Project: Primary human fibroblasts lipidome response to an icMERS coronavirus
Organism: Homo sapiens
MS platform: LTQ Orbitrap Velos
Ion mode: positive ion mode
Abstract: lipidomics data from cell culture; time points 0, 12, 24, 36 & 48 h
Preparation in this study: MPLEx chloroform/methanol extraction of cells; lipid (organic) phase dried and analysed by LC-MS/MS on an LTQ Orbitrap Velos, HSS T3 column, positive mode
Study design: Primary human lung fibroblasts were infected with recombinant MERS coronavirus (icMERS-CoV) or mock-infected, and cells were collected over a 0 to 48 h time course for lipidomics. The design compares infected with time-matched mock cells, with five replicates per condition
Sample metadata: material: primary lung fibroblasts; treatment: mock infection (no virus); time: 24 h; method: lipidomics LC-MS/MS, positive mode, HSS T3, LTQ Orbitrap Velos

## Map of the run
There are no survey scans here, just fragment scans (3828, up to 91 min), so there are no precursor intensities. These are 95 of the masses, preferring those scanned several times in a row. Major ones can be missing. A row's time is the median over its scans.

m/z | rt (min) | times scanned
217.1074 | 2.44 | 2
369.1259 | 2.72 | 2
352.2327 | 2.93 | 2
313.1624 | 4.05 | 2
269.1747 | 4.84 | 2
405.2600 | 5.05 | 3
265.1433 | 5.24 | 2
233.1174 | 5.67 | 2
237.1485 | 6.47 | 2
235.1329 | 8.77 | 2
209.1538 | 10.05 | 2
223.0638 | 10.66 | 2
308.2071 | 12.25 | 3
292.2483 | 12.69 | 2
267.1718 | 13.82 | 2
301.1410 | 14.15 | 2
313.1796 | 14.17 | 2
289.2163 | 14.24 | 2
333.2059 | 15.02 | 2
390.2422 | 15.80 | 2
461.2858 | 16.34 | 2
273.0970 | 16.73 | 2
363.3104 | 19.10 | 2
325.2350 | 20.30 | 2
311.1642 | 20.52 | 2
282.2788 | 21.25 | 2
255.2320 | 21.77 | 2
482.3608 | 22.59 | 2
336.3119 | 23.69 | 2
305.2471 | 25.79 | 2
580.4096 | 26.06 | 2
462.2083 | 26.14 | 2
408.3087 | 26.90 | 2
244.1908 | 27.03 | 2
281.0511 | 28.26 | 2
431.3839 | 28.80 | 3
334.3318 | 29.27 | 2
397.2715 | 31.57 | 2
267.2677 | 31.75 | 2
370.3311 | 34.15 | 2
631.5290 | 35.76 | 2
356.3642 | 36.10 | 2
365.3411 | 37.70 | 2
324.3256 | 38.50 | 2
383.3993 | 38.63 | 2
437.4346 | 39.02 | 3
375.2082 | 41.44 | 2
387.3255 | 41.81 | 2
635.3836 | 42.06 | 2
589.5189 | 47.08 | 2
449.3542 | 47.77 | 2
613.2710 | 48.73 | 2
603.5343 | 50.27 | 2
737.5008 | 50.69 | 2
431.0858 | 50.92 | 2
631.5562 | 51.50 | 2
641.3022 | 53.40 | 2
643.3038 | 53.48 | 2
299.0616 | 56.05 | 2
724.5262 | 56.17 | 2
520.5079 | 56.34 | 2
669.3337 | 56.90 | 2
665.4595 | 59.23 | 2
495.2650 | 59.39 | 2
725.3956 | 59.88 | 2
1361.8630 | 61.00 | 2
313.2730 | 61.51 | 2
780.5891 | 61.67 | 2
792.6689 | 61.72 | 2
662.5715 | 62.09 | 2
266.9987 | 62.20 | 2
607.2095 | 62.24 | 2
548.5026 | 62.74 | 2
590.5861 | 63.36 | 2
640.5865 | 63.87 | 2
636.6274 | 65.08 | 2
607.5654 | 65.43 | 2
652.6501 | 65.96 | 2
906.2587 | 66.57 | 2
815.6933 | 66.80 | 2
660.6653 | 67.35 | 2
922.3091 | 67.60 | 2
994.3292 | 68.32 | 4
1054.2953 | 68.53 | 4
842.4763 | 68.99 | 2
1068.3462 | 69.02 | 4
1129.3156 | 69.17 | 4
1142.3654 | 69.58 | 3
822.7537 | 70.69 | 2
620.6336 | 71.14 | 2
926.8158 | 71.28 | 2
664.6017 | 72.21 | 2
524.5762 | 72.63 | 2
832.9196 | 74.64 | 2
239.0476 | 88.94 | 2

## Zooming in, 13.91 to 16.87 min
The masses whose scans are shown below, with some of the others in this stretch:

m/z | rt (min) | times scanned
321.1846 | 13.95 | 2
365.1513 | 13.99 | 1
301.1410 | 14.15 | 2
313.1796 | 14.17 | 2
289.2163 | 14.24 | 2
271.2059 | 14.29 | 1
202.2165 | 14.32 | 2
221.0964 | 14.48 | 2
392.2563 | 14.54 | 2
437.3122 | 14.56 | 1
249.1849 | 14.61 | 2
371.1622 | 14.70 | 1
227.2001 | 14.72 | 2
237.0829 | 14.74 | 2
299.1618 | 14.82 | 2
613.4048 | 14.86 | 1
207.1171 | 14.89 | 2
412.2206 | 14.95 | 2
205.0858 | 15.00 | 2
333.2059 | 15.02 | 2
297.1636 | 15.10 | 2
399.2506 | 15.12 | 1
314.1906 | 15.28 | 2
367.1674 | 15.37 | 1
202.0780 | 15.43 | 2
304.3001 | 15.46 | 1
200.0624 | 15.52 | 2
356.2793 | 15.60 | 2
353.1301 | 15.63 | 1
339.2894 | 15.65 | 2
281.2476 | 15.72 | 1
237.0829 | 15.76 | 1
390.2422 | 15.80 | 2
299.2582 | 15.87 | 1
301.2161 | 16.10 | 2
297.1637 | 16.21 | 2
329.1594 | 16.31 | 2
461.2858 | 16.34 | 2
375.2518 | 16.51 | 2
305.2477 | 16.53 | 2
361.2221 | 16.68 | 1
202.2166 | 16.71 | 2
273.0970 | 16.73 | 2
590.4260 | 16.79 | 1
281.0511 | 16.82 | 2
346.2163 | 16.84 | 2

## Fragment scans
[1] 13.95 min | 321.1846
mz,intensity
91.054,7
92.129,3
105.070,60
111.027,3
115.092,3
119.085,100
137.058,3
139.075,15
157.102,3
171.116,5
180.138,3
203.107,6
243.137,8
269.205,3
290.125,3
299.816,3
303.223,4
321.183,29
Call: Composition C22H25O2+; not identified further. Confidence 1.00.
Peaks: 91.054 C7H7+ | 105.070 C8H9+ | 119.085 C9H11+ | 139.075 C8H11O2+ | 171.116 C13H15+ | 203.107 C13H15O2+ | 243.137 C16H19O2+ | 321.183 C22H25O2+ (precursor)

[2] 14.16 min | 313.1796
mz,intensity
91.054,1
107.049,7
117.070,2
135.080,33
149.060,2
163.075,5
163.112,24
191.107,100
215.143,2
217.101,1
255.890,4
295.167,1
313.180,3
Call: Composition C20H25O3+; not identified further. Confidence 1.00.
Peaks: 107.049 C7H7O+ | 135.080 C9H11O+ | 163.075 C10H11O2+ | 163.112 C11H15O+ | 191.107 C12H15O2+ | 313.180 C20H25O3+ (precursor)

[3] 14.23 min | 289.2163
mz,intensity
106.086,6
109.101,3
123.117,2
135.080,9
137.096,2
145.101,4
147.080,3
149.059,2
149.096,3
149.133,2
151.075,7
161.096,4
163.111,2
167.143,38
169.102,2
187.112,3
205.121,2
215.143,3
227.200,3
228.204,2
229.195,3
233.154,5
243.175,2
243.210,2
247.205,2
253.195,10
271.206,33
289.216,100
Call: Composition C19H29O2+; not identified further. Confidence 1.00.
Peaks: 109.101 C8H13+ | 123.117 C9H15+ | 135.080 C9H11O+ | 137.096 C9H13O+ | 145.101 C11H13+ | 147.080 C10H11O+ | 149.059 C9H9O2+ | 149.096 C10H13O+ | 149.133 C11H17+ | 151.075 C9H11O2+ | 161.096 C11H13O+ | 163.111 C11H15O+ | 167.143 C11H19O+ | 187.112 C13H15O+ | 215.143 C15H19O+ | 229.195 C17H25+ | 233.154 C15H21O2+ | 243.175 C17H23O+ | 243.210 C18H27+ | 247.205 C17H27O+ | 253.195 C19H25+ | 271.206 C19H27O+ | 289.216 C19H29O2+ (precursor)

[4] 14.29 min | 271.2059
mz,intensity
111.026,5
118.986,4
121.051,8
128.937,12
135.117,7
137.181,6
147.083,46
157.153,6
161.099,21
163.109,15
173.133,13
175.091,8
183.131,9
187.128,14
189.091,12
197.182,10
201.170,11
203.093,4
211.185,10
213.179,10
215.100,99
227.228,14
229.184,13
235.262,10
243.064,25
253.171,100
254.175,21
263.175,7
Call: Composition C19H27O+; not identified further. This scan alone may not settle the call. Much of the strong signal is not assigned to this ion.

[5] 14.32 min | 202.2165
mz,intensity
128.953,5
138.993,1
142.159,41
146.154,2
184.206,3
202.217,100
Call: C12H28NO+; most likely C12H27NO as [M+H]+. No structure assigned. Confidence 0.87.
Peaks: 142.159 C9H20N+ | 184.206 C12H26N+ | 202.217 C12H28NO+ (precursor)

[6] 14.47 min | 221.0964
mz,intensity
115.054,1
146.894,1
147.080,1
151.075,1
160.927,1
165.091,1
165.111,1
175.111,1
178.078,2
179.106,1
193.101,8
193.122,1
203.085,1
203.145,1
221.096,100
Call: Best ion formula, uncertain: C16H13O+. Confidence 0.83.
Peaks: 115.054 C9H7+ | 178.078 C14H10+• | 193.101 C15H13+ | 203.085 C16H11+ | 221.096 C16H13O+ (precursor)

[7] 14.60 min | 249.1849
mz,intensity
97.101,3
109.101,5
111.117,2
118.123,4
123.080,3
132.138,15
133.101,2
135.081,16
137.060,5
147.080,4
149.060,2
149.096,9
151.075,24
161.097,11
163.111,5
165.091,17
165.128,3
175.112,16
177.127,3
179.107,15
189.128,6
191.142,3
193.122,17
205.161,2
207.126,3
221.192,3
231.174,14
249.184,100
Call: C16H25O2+; most likely C16H24O2 as [M+H]+. No structure assigned. Confidence 0.94. Class: Organooxygen compounds.
Peaks: 97.101 C7H13+ | 109.101 C8H13+ | 111.117 C8H15+ | 123.080 C8H11O+ | 133.101 C10H13+ | 135.081 C9H11O+ | 137.060 C8H9O2+ | 147.080 C10H11O+ | 149.060 C9H9O2+ | 149.096 C10H13O+ | 151.075 C9H11O2+ | 161.097 C11H13O+ | 163.111 C11H15O+ | 165.091 C10H13O2+ | 165.128 C11H17O+ | 175.112 C12H15O+ | 177.127 C12H17O+ | 179.107 C11H15O2+ | 189.128 C13H17O+ | 193.122 C12H17O2+ | 231.174 C16H23O+ | 249.184 C16H25O2+ (precursor)

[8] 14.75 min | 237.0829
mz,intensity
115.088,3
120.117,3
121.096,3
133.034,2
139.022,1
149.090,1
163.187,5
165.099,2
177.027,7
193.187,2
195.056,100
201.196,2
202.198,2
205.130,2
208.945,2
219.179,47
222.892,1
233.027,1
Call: Likely inorganic or metal-containing ion. This scan alone may not settle the call. Confidence 0.91.

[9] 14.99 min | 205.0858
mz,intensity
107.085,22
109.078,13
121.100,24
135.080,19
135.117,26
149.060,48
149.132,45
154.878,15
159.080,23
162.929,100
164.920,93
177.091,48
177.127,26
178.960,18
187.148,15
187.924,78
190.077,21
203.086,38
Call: Best ion formula, uncertain: C12H13O3+. The call may need more than this one scan.

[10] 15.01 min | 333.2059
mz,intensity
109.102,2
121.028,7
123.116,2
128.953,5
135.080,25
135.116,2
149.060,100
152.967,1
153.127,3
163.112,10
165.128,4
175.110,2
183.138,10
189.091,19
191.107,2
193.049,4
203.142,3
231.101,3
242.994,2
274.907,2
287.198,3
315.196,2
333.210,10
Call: Composition C20H29O4+; not identified further. Confidence 0.99.
Peaks: 121.028 C7H5O2+ | 135.080 C9H11O+ | 149.060 C9H9O2+ | 163.112 C11H15O+ | 183.138 C11H19O2+ | 189.091 C12H13O2+

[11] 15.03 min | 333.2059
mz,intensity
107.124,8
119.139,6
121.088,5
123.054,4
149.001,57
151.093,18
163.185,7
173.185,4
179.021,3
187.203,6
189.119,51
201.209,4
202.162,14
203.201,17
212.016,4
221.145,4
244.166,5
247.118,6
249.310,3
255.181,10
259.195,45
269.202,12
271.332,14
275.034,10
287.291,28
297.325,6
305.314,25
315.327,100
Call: Composition C20H29O4+; not identified further. This scan alone may not settle the call. Much of the strong signal is not assigned to this ion.

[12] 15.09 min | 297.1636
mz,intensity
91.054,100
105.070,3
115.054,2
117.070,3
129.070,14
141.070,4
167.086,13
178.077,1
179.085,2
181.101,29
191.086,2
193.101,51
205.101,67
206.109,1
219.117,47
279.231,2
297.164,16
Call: Composition C23H21+; not identified further. Confidence 0.94.
Peaks: 91.054 C7H7+ | 129.070 C10H9+ | 167.086 C13H11+ | 181.101 C14H13+ | 193.101 C15H13+ | 205.101 C16H13+ | 219.117 C17H15+ | 297.164 C23H21+ (precursor)

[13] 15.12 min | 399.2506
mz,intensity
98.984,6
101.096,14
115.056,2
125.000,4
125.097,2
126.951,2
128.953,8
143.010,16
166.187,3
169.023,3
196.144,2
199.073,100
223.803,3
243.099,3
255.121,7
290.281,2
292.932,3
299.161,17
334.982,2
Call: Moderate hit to Tri(butoxyethyl)phosphate, CCCCOCCOP(=O)(OCCOCCCC)OCCOCCCC; C18H39O7P as [M+H]+. The formula is firmer than the structure. (Organic acids and derivatives / Organic phosphoric acids and derivatives).
Peaks: 98.984 H4O4P+ | 101.096 C6H13O+ | 125.000 C2H6O4P+ | 143.010 C2H8O5P+ | 199.073 C6H16O5P+ | 243.099 C8H20O6P+ | 299.161 C12H28O6P+

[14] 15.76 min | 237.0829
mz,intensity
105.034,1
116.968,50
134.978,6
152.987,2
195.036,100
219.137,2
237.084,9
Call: Likely inorganic or metal-containing ion. Confidence 0.93.

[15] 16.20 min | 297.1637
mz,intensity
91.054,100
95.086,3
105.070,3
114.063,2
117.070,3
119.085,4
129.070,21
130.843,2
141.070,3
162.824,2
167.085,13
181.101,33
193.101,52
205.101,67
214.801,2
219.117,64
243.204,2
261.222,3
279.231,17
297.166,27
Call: Composition C23H21+; not identified further. Confidence 0.94.
Peaks: 91.054 C7H7+ | 119.085 C9H11+ | 129.070 C10H9+ | 167.085 C13H11+ | 181.101 C14H13+ | 193.101 C15H13+ | 205.101 C16H13+ | 219.117 C17H15+ | 297.166 C23H21+ (precursor)

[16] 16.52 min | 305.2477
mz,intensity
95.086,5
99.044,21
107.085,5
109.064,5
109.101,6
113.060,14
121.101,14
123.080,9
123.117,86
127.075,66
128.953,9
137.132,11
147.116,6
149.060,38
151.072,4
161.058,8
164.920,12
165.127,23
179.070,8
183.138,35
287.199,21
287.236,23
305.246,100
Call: Composition C20H33O2+; not identified further. Confidence 1.00.
Peaks: 95.086 C7H11+ | 99.044 C5H7O2+ | 107.085 C8H11+ | 109.064 C7H9O+ | 109.101 C8H13+ | 113.060 C6H9O2+ | 121.101 C9H13+ | 123.080 C8H11O+ | 123.117 C9H15+ | 127.075 C7H11O2+ | 137.132 C10H17+ | 147.116 C11H15+ | 149.060 C9H9O2+ | 165.127 C11H17O+ | 183.138 C11H19O2+ | 287.236 C20H31O+ | 305.246 C20H33O2+ (precursor)

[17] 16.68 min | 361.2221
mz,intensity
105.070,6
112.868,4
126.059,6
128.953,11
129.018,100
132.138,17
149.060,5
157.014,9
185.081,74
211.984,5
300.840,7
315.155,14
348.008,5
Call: [M+H]+ of C18H32O7, probably Tributyl citrate, CCCCOC(=O)CC(O)(CC(=O)OCCCC)C(=O)OCCCC. Confidence 0.78. Class: Carboxylic acids and derivatives.
Structure candidates for C18H32O7 [M+H]+, most likely first: Tributyl citrate, CCCCOC(=O)CC(O)(CC(=O)OCCCC)C(=O)OCCCC, p=78% | tris(2-methylpropyl) 2-hydroxypropane-1,2,3-tricarboxylate, CC(C)COC(=O)CC(O)(CC(=O)OCC(C)C)C(=O)OCC(C)C, p=5% | not listed, p=17%
Peaks: 105.070 C8H9+ | 129.018 C5H5O4+ | 149.060 C9H9O2+ | 157.014 C6H5O5+ | 185.081 C9H13O4+

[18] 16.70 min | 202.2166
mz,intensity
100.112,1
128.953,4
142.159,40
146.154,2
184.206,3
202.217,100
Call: C12H28NO+; most likely C12H27NO as [M+H]+. No structure assigned. Confidence 0.87.
Peaks: 142.159 C9H20N+ | 146.154 C8H20NO+ | 184.206 C12H26N+ | 202.217 C12H28NO+ (precursor)

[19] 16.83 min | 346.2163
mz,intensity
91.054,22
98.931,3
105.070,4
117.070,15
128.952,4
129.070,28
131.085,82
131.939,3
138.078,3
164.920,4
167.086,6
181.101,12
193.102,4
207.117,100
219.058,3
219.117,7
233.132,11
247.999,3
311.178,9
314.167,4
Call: Best ion formula, uncertain: C24H28NO+. Confidence 0.82.
Peaks: 91.054 C7H7+ | 105.070 C8H9+ | 117.070 C9H9+ | 129.070 C10H9+ | 131.085 C10H11+ | 167.086 C13H11+ | 181.101 C14H13+ | 193.102 C15H13+ | 207.117 C16H15+ | 219.117 C17H15+ | 233.132 C18H17+ | 311.178 C24H23+

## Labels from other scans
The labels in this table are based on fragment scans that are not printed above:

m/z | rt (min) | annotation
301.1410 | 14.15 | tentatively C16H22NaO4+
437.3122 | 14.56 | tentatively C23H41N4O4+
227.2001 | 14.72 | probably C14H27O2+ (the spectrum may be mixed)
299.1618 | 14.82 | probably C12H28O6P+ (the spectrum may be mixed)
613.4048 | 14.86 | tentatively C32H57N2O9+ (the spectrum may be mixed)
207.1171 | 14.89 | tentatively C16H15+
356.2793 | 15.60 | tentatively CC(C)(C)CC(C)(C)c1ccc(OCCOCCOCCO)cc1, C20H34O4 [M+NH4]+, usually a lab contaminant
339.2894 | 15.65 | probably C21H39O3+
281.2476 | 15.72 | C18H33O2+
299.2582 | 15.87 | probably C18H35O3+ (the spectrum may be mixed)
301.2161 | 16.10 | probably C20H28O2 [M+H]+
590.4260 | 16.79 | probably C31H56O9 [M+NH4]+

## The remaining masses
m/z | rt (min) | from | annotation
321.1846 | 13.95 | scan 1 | C22H25O2+
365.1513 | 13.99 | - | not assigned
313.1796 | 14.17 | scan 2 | C20H25O3+
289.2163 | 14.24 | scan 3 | C19H29O2+
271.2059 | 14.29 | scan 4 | probably C19H27O+ (the spectrum may be mixed)
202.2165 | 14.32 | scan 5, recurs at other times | probably C12H27NO [M+H]+ (perhaps background, or a peak's tail)
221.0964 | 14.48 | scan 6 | tentatively C16H13O+
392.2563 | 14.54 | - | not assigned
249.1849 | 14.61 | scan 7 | probably C16H24O2 [M+H]+
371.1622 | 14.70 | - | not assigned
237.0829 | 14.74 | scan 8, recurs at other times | probably an inorganic or metal-containing ion (perhaps background, or a peak's tail)
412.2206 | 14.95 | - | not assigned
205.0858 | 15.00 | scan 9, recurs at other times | tentatively C12H13O3+ (perhaps background, or a peak's tail)
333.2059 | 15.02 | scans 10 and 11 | C20H29O4+
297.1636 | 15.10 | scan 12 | C23H21+
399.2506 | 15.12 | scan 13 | tentatively Tri(butoxyethyl)phosphate or an isomer, C18H39O7P [M+H]+, usually a lab contaminant
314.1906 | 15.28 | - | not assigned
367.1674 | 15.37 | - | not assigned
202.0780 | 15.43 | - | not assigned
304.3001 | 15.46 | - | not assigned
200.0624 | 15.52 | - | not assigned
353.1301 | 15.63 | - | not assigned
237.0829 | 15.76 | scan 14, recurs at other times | probably an inorganic or metal-containing ion (perhaps background, or a peak's tail)
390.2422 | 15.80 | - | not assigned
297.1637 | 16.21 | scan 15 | C23H21+
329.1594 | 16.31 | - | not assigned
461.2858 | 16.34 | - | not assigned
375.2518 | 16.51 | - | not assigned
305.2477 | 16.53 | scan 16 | C20H33O2+
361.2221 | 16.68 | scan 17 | likely Tributyl citrate, C18H32O7 [M+H]+, usually a lab contaminant
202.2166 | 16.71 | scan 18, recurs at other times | probably C12H27NO [M+H]+ (perhaps background, or a peak's tail)
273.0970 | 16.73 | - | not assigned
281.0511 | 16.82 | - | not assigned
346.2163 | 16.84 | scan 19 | tentatively C24H28NO+